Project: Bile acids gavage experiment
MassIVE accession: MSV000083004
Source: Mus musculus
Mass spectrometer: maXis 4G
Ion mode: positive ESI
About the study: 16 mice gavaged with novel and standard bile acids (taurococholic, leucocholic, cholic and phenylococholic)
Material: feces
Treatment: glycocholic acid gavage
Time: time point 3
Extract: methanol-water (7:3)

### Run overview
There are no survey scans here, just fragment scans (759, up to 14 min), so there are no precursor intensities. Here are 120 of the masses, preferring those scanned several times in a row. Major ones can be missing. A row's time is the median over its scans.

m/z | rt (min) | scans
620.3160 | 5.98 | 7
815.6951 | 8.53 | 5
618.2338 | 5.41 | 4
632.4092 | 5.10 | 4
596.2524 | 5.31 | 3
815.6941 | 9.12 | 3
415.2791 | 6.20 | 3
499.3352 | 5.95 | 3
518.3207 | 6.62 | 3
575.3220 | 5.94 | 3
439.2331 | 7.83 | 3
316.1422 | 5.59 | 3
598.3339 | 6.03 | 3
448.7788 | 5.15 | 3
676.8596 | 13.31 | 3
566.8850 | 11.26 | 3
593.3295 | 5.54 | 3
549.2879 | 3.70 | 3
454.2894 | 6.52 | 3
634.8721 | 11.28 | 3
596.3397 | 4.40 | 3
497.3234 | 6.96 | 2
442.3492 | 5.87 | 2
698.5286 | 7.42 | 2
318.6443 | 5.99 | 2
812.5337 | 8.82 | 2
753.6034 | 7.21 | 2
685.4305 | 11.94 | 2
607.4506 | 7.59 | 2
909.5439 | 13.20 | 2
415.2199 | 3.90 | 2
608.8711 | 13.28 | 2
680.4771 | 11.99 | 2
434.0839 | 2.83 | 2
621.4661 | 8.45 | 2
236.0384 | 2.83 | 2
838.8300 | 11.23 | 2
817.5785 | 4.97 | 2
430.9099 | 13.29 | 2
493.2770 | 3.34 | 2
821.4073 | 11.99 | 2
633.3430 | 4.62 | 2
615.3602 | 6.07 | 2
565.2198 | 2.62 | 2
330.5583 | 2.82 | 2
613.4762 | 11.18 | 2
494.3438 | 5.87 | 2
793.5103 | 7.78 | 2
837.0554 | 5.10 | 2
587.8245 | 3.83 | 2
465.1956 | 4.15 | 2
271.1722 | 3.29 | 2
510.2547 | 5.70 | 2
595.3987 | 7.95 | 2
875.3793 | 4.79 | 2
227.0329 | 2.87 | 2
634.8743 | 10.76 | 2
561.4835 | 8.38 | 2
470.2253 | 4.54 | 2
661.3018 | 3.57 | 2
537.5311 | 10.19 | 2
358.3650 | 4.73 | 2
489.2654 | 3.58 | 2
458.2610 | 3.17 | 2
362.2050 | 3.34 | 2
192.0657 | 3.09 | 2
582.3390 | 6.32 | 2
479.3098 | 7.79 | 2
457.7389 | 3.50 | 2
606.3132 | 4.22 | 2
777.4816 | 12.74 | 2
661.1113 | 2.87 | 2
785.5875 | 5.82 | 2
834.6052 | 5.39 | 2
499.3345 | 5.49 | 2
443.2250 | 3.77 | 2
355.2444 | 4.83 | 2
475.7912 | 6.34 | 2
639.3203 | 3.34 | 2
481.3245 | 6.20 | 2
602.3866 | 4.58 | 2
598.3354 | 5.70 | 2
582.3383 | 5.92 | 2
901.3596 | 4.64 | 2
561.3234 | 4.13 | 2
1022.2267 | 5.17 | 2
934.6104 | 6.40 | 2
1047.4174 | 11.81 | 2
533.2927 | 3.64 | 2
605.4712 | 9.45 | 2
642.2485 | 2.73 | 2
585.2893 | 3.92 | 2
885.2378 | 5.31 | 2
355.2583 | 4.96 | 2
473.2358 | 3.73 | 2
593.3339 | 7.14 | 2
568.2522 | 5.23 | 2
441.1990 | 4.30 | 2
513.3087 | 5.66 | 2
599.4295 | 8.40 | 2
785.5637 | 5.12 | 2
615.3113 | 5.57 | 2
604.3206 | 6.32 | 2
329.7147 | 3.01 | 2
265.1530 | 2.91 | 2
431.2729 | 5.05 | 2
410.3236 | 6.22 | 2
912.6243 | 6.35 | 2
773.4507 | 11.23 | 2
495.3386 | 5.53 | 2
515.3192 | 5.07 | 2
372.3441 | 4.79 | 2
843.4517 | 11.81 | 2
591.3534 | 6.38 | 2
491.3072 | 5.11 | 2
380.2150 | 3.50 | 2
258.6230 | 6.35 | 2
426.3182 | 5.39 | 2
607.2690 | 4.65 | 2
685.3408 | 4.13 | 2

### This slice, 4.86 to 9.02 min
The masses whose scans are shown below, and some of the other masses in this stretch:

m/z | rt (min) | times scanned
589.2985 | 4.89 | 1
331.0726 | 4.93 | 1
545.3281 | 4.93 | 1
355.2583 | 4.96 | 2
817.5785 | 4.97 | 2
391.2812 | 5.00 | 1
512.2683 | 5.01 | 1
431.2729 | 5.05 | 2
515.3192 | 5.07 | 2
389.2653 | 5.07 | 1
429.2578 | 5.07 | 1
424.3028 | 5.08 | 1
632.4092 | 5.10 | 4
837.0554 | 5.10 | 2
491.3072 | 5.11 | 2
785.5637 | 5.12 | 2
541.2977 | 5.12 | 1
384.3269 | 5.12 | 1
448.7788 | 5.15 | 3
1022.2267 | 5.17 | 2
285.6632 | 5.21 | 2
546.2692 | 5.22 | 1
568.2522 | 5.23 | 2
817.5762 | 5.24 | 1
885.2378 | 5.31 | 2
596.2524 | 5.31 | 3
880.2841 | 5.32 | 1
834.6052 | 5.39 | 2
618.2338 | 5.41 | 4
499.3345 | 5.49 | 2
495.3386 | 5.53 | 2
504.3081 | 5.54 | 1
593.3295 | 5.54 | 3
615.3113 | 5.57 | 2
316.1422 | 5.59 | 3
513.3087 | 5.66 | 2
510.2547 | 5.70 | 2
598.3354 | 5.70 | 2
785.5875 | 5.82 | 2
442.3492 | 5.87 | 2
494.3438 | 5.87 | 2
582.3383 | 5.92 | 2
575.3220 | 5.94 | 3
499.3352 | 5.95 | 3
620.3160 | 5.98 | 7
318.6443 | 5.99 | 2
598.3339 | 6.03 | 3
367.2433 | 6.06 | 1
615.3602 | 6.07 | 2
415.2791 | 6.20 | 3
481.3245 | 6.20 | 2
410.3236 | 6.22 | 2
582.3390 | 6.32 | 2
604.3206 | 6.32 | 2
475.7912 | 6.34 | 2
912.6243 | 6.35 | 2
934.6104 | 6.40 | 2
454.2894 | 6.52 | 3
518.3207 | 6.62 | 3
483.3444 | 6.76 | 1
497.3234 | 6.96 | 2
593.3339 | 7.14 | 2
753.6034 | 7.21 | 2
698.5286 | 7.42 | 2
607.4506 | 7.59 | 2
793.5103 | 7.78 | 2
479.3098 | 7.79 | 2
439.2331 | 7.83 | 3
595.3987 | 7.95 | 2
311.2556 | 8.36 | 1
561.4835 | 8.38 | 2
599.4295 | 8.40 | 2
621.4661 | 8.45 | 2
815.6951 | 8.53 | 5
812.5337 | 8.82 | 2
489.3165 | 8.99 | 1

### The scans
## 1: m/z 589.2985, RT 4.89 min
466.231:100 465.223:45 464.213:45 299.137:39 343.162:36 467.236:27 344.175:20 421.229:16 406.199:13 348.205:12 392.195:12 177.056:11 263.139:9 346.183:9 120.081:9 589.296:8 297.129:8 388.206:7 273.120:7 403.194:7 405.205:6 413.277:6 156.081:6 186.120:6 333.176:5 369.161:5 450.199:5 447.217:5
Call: C33H41N4O6+; most likely C33H40N4O6 as [M+H]+. No structure assigned. Estimated probability 0.70. Class: Tetrapyrroles and derivatives.
Fragment ions:
  120.081 C8H10N+
  156.081 C11H10N+
  177.056 C10H9O3+
  263.139 C14H19N2O3+
  273.120 C10H17N4O5+
  297.129 C22H17O+
  333.176 C13H25N4O6+
  343.162 C14H23N4O6+
  344.175 C22H22N3O+
  346.183 C23H24NO2+
  369.161 C24H21N2O2+
  388.206 C24H26N3O2+
  403.194 C26H27O4+
  421.229 C29H29N2O+
  447.217 C28H31O5+
  466.231 C26H32N3O5+
Possible structures for C33H40N4O6 [M+H]+ (probability):
  C=CC1=C(C)C(CC2=NC(=Cc3[nH]c(CC4NC(=O)C(C)=C4CC)c(C)c3CCC(=O)O)C(CCC(=O)O)=C2C)NC1=O (0.39)
  CCC1=C(C)C(C=c2[nH]c(=Cc3[nH]c(CC4NC(=O)C(C)=C4CC)c(C)c3CCC(=O)O)c(CCC(=O)O)c2C)=NC1=O (0.04)
  not listed (0.57)

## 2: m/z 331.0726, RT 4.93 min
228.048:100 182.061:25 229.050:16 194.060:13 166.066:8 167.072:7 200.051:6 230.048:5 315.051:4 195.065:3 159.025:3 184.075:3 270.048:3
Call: Tentative composition C16H15N2O4S+. Estimated probability 0.64.
Fragment ions:
  166.066 C12H8N+
  182.061 C12H8NO+
  194.060 C13H8NO+
  228.048 C13H10NOS+

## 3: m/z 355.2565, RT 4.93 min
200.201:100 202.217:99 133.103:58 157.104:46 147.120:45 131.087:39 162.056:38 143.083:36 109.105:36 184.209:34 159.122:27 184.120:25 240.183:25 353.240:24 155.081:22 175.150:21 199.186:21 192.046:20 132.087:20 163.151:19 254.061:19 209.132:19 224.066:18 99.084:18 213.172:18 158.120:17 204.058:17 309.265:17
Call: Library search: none. Tentative formulas, best first: C19H35N2O4+ 0.13.

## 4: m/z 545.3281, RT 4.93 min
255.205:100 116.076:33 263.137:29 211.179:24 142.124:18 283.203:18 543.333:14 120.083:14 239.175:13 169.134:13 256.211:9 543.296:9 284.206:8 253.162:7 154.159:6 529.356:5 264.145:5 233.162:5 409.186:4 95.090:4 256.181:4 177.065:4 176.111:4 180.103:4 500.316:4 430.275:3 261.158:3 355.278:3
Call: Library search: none. No formula scored well. Low-mass fragments fit 154.159 C10H20N+, 142.124 C8H16NO+.

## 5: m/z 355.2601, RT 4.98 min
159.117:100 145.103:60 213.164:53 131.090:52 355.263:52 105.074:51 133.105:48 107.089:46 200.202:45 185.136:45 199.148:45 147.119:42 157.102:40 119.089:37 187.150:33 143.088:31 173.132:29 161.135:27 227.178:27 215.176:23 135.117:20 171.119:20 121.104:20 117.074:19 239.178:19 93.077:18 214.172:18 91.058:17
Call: Composition C24H35O2+; not identified further.

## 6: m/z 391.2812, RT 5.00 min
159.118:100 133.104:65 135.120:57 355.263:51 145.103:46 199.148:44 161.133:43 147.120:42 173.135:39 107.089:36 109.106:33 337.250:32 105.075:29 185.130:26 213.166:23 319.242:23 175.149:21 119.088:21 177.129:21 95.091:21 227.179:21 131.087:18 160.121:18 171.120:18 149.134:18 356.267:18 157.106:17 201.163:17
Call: Composition C24H39O4+; not identified further. A better scan would help confirm this. Much of the strong signal is not assigned to this ion.

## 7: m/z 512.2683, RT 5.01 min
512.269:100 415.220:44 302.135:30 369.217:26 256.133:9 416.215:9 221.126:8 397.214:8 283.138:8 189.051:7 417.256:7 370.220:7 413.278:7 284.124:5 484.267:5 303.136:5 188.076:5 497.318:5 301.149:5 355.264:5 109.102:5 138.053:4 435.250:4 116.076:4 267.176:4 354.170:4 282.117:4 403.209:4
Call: Tentative composition C26H39N3NaO6+. A better scan would help confirm this. Estimated probability 0.64.
Fragment ions:
  109.102 C8H13+
  138.053 C5H9NNaO2+
  221.126 C10H18N2NaO2+
  267.176 C19H23O+
  415.220 C21H32N2NaO5+
  512.269 C26H39N3NaO6+ (precursor)

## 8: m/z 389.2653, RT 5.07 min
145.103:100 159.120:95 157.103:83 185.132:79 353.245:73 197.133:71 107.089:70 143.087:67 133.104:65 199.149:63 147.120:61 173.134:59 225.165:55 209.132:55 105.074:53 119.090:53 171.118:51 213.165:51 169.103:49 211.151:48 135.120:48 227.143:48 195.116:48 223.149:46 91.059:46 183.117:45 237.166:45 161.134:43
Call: Composition C24H37O4+; not identified further. A better scan would help confirm this. Much of the strong signal is not assigned to this ion.

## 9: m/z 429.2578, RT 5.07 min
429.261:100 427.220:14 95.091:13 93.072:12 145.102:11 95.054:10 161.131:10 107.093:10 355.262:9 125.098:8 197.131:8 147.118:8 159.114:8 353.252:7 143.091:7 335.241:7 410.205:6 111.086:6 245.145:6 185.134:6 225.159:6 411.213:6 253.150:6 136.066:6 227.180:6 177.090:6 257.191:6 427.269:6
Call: Tentative composition C24H38NaO5+.

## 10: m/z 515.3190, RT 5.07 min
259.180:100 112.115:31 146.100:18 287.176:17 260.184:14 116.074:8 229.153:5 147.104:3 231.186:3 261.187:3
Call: C28H43N4O5+; most likely C28H42N4O5 as [M+H]+. No structure assigned. Estimated probability 0.82.
Fragment ions:
  229.153 C11H21N2O3+
  259.180 C16H23N2O+
  287.176 C17H23N2O2+

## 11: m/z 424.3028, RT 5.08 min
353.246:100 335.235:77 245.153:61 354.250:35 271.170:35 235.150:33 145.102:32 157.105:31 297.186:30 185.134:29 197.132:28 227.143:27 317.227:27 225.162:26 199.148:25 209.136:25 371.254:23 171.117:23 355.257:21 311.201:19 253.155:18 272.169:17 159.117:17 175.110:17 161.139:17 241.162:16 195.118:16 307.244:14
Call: C24H42NO5+; most likely C24H38O5 as [M+NH4]+. No structure assigned.

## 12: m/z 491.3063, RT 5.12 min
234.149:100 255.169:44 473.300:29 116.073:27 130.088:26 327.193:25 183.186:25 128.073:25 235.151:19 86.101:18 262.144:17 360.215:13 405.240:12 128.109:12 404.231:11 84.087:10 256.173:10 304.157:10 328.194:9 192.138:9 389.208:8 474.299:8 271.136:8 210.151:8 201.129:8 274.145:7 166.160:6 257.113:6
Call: Tentative composition C27H43N2O6+. Estimated probability 0.75.
Fragment ions:
  166.160 C11H20N+
  183.186 C11H23N2+
  192.138 C12H18NO+
  201.129 C14H17O+
  210.151 C12H20NO2+
  234.149 C14H20NO2+
  255.169 C13H23N2O3+
  257.113 C11H17N2O5+
  262.144 C15H20NO3+
  274.145 C16H20NO3+
  304.157 C17H22NO4+
  360.215 C21H30NO4+
  389.208 C21H29N2O5+
  473.300 C27H41N2O5+

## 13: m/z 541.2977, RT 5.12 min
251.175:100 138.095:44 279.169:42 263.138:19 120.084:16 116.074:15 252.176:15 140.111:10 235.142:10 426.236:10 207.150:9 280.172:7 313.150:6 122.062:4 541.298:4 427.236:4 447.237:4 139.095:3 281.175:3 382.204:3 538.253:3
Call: C29H41N4O6+; most likely C29H40N4O6 as [M+H]+. No structure assigned. Estimated probability 0.72.
Fragment ions:
  122.062 C7H8NO+
  207.150 C12H19N2O+
  251.175 C14H23N2O2+
  263.138 C14H19N2O3+
  313.150 C13H21N4O5+
  426.236 C24H32N3O4+
  541.298 C29H41N4O6+ (precursor)

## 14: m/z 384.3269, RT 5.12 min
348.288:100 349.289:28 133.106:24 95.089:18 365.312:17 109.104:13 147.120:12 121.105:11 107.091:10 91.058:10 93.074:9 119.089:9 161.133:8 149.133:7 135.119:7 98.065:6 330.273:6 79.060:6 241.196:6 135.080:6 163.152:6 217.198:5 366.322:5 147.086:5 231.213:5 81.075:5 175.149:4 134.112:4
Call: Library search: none. No formula scored well. Low-mass fragments fit 161.133 C12H17+, 149.133 C11H17+.

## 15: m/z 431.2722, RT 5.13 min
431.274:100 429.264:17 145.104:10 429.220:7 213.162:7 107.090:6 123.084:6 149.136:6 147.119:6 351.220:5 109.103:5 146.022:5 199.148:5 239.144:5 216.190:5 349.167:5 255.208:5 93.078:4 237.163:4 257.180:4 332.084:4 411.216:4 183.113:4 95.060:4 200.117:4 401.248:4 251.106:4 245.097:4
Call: Tentative composition C24H40NaO5+. A better scan would help confirm this.

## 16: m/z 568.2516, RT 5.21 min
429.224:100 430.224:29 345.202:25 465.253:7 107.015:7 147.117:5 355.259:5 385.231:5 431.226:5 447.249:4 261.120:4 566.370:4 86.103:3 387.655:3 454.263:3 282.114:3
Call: C26H43NNaO9S+; most likely C26H43NO9S as [M+Na]+. No structure assigned. Another ion of the same compound would help confirm this. Estimated probability 0.78.
Fragment ions:
  147.117 C11H15+
  345.202 C19H30NaO4+
  355.259 C22H36NaO2+
  429.224 C23H34NaO6+

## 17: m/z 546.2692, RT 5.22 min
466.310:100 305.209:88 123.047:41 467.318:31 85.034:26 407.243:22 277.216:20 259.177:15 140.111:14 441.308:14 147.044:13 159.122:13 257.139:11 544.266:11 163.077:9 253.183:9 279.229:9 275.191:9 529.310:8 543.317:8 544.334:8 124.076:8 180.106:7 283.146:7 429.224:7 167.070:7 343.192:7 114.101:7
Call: Comes out with scan 16, and the two masses fit one molecule, C26H43NO9S, as [M+Na]+ there and [M+H]+ here. So this ion is probably C26H44NO9S+.
Fragment ions:
  123.047 C4H11O2S+
  124.076 C7H10NO+
  147.044 C9H7O2+
  159.122 C9H19S+
  167.070 C9H11O3+
  180.106 C7H18NO2S+
  257.139 C13H21O5+
  277.216 C18H29O2+
  305.209 C19H29O3+
  343.192 C18H31O4S+
  407.243 C23H35O6+
  429.224 C25H33O6+
Possible structures for C26H43NO9S [M+H]+ (probability):
  C[N+](C)(C)CC(CC(=O)[O-])OC(=O)CCCCCCCCCCCCc1cc(O)cc(OS(=O)(=O)O)c1 (in silico) (0.18)
  not listed (0.82)

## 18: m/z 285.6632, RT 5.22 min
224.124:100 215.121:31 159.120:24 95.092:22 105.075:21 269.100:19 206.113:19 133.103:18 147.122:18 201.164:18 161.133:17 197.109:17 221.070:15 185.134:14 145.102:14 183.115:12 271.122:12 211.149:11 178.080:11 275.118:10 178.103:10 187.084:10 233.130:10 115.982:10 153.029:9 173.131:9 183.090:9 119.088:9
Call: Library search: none. No formula scored well.

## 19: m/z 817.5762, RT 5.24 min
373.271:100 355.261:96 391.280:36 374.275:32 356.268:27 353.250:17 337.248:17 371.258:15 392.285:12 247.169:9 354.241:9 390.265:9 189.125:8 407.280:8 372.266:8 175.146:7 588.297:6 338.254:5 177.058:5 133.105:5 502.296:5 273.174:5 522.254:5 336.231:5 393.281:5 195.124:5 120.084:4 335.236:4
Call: Composition C48H81O10+; not identified further. A better scan would help confirm this.

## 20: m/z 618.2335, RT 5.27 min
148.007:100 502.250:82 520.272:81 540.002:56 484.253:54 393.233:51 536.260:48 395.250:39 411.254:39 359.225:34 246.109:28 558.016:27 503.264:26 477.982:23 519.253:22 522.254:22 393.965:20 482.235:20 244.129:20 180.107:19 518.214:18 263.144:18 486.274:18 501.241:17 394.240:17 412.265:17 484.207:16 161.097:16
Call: Tentative composition C26H45NNaO10S2+. Estimated probability 0.73. Class: Steroids and steroid derivatives.
Fragment ions:
  148.007 C4H6NO3S+
  161.097 C11H13O+
  180.107 C7H18NO2S+
  246.109 C12H17NNaO3+
  393.233 C19H37O6S+
  484.207 C20H38NO8S2+
  518.214 C20H40NO10S2+
  520.272 C26H43NNaO6S+

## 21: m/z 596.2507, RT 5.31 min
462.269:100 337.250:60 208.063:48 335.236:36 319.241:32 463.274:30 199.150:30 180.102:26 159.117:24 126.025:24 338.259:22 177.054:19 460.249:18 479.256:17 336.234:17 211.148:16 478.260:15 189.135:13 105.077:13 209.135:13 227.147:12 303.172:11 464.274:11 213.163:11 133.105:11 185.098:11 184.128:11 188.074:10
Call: Tentative composition C26H46NO10S2+. Estimated probability 0.69.
Fragment ions:
  133.105 C7H17S+
  159.117 C12H15+
  177.054 C10H9O3+
  180.102 C10H14NO2+
  185.098 C10H17OS+
  188.074 C8H14NO2S+
  199.150 C15H19+
  208.063 C7H14NO4S+
  209.135 C13H21S+
  211.148 C16H19+
  213.163 C16H21+
  227.147 C13H23OS+
  319.241 C24H31+
  335.236 C24H31O+
Possible structures for C26H45NO10S2 [M+H]+ (probability):
  3-Sulfocholyltaurine, CC(CCC(=O)NCCS(=O)(=O)O)C1CCC2C3C(O)CC4CC(OS(=O)(=O)O)CCC4(C)C3CC(O)C12C (0.47)
  not listed (0.53)

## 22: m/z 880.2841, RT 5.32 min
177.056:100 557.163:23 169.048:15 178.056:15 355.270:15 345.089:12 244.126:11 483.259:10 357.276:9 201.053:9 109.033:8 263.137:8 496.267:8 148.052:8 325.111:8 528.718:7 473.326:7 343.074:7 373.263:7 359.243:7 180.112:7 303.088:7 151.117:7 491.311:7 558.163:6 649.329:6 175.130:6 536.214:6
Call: Tentatively COc1cc(C=CC(=O)OCC2OC(COC(C)=O)(OC3OC(COC(C)=O)C(OC(C)=O)C(O)C3OC(C)=O)C(OC(=O)C=Cc3ccc(O)c(OC)c3)C2O)ccc1O or a related isomer (C40H46O21, [M+NH4]+). Estimated probability 0.57.
Fragment ions:
  169.048 C8H9O4+
  177.056 C10H9O3+
  303.088 C16H15O6+
  325.111 C12H21O10+
  345.089 C25H13O2+
  359.243 C19H35O6+
  483.259 C25H39O9+
  536.214 C26H34NO11+
  557.163 C28H29O12+
Possible structures for C40H46O21 [M+NH4]+ (probability):
  COc1cc(C=CC(=O)OCC2OC(COC(C)=O)(OC3OC(COC(C)=O)C(OC(C)=O)C(O)C3OC(C)=O)C(OC(=O)C=Cc3ccc(O)c(OC)c3)C2O)ccc1O (0.15)
  COc1cc(C=CC(=O)OCC2OC(COC(C)=O)(OC3OC(COC(C)=O)C(OC(C)=O)C(OC(C)=O)C3O)C(OC(=O)C=Cc3ccc(O)c(OC)c3)C2O)ccc1O (0.05)
  COc1cc(C=CC(=O)OCC2OC(COC(C)=O)(OC3OC(COC(C)=O)C(O)C(OC(C)=O)C3OC(C)=O)C(OC(=O)C=Cc3ccc(O)c(OC)c3)C2O)ccc1O (0.05)
  not listed (0.75)

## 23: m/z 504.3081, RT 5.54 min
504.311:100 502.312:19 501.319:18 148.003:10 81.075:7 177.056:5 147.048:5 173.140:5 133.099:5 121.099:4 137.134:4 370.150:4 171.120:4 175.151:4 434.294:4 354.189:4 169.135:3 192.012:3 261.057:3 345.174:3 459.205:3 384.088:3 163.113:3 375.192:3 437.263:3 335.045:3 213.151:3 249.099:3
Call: Composition C27H47NNaO4S+; not identified further. Another ion of the same compound would help confirm this.

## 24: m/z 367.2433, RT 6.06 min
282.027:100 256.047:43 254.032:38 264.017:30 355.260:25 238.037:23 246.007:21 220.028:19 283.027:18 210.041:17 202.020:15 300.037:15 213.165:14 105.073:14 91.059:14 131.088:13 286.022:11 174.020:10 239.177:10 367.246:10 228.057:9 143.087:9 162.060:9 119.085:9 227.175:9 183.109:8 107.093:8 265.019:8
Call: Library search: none. No formula scored well. Low-mass fragments fit 143.087 C11H11+.

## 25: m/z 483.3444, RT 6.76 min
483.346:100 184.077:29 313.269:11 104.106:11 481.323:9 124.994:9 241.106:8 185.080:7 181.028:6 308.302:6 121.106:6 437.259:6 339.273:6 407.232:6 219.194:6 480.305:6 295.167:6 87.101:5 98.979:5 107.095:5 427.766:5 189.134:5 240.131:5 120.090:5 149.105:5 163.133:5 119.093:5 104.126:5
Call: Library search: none. No formula scored well. Low-mass fragments fit 163.133 C8H19O3+, 104.106 C5H14NO+.

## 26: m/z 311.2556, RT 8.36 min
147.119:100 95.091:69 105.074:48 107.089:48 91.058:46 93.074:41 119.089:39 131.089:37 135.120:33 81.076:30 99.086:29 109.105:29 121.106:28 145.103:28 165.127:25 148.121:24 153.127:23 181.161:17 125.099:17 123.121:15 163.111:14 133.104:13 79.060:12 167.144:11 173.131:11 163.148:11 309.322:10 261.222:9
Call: Tentative composition C19H35O3+. Much of the strong signal is not assigned to this ion.

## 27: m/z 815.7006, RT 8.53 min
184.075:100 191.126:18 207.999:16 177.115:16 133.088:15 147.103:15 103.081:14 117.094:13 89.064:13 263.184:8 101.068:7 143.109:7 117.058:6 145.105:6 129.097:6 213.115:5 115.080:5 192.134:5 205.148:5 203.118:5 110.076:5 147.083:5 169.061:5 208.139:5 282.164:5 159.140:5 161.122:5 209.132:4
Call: Probably SM 42:1;O2, C47H95N2O6P, as [M+H]+. A better scan would help confirm this. Estimated probability 0.76.
Fragment ions:
  147.103 C7H15O3+
  169.061 C7H9N2O3+
  207.999 C5H7NO6P+

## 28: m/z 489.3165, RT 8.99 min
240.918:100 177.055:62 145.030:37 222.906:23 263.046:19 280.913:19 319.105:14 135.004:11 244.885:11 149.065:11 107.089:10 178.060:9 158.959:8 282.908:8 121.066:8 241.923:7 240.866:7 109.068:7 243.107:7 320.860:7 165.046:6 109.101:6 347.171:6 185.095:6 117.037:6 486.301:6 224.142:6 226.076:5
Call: Tentative composition C29H45O6+. Much of the strong signal is not assigned to this ion.

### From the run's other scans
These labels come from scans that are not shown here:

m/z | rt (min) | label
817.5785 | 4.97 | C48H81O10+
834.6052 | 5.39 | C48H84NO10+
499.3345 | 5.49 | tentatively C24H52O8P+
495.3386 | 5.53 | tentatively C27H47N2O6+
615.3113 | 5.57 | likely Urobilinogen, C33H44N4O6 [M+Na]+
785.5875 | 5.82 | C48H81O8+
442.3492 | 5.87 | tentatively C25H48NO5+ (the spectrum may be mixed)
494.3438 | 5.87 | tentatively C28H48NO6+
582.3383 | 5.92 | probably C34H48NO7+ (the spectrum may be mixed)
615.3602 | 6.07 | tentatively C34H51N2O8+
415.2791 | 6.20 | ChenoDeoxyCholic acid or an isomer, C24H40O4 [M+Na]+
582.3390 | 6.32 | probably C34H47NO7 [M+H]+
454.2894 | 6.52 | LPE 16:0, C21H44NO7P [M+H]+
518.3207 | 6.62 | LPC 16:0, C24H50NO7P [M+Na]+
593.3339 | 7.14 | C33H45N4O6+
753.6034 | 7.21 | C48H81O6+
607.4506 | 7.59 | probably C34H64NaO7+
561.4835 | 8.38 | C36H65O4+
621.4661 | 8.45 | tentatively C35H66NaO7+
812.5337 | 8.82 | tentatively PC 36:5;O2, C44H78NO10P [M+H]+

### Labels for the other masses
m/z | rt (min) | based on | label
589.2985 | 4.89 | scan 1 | probably C33H40N4O6 [M+H]+
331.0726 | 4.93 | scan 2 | tentatively C16H15N2O4S+
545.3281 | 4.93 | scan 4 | unassigned
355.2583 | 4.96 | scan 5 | probably C24H35O2+
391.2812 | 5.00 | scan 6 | probably C24H39O4+ (the spectrum may be mixed)
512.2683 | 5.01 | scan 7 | tentatively C26H39N3NaO6+
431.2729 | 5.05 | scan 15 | tentatively C24H40NaO5+
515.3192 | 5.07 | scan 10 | probably C28H42N4O5 [M+H]+
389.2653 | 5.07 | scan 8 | probably C24H37O4+ (the spectrum may be mixed)
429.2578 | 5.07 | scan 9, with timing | probably [M+Na]+ of the molecule that gives 424.3028 (C24H38O5)
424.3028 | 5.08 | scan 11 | probably C24H38O5 [M+NH4]+
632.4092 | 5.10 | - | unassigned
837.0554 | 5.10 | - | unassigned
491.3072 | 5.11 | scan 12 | tentatively C27H43N2O6+
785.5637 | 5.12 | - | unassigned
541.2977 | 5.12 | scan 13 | probably C29H40N4O6 [M+H]+
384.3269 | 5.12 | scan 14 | unassigned
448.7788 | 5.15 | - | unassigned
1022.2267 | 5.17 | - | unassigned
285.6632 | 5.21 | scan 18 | unassigned
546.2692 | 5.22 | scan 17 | probably C26H43NO9S [M+H]+
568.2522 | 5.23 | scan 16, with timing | probably [M+Na]+ of the molecule that gives 546.2692 (C26H43NO9S)
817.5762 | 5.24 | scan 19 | probably C48H81O10+
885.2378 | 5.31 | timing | probably [M+Na]+ of the molecule that gives 880.2841 (C40H46O21)
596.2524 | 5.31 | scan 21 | tentatively C26H46NO10S2+
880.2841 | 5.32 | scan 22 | tentatively COc1cc(C=CC(=O)OCC2OC(COC(C)=O)(OC3OC(COC(C)=O)C(OC(C)=O)C(O)C3OC(C)=O)C(OC(=O)C=Cc3ccc(O)c(OC)c3)C2O)ccc1O or an isomer, C40H46O21 [M+NH4]+
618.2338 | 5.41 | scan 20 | tentatively C26H45NNaO10S2+
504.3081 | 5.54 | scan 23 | probably C27H47NNaO4S+
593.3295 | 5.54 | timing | probably [M+H]+ of the molecule that gives 615.3113 (likely Urobilinogen)
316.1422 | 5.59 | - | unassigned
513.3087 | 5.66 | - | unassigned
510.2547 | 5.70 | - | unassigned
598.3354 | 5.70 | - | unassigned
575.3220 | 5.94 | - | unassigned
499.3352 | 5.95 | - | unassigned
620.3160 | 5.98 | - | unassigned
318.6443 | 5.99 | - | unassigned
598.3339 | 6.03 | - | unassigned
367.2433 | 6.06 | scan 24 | unassigned
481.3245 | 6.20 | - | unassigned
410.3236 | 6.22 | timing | probably [M+NH4]+ of the molecule that gives 415.2791 (ChenoDeoxyCholic acid or an isomer)
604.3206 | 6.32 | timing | probably [M+Na]+ of the molecule that gives 582.3390 (C34H47NO7)
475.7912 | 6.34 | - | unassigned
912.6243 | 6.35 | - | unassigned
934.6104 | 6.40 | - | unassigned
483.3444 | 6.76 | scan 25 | unassigned
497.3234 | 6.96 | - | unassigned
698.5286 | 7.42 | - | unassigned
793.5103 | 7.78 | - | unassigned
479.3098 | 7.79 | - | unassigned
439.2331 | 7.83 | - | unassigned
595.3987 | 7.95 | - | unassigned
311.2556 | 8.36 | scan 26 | tentatively C19H35O3+ (the spectrum may be mixed)
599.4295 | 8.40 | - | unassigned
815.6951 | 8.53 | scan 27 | likely SM 42:1;O2, C47H95N2O6P [M+H]+
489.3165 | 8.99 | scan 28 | tentatively C29H45O6+ (the spectrum may be mixed)

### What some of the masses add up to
- At 5.08 min, 2 masses probably come from one molecule, C24H38O5: 424.3028 [M+NH4]+ and 429.2578 [M+Na]+.
- At 5.22 min, 2 masses probably come from one molecule, C26H43NO9S: 546.2692 [M+H]+ and 568.2522 [M+Na]+.
- At 5.32 min, 2 masses probably come from one molecule, tentatively COc1cc(C=CC(=O)OCC2OC(COC(C)=O)(OC3OC(COC(C)=O)C(OC(C)=O)C(O)C3OC(C)=O)C(OC(=O)C=Cc3ccc(O)c(OC)c3)C2O)ccc1O or an isomer (C40H46O21): 880.2841 [M+NH4]+ and 885.2378 [M+Na]+.
- At 5.57 min, 2 masses probably come from one molecule, likely Urobilinogen (C33H44N4O6): 615.3113 [M+Na]+ and 593.3295 [M+H]+.
- At 6.20 min, 2 masses probably come from one molecule, ChenoDeoxyCholic acid or an isomer (C24H40O4): 415.2791 [M+Na]+ and 410.3236 [M+NH4]+.
- At 6.32 min, 2 masses probably come from one molecule, C34H47NO7: 582.3390 [M+H]+ and 604.3206 [M+Na]+.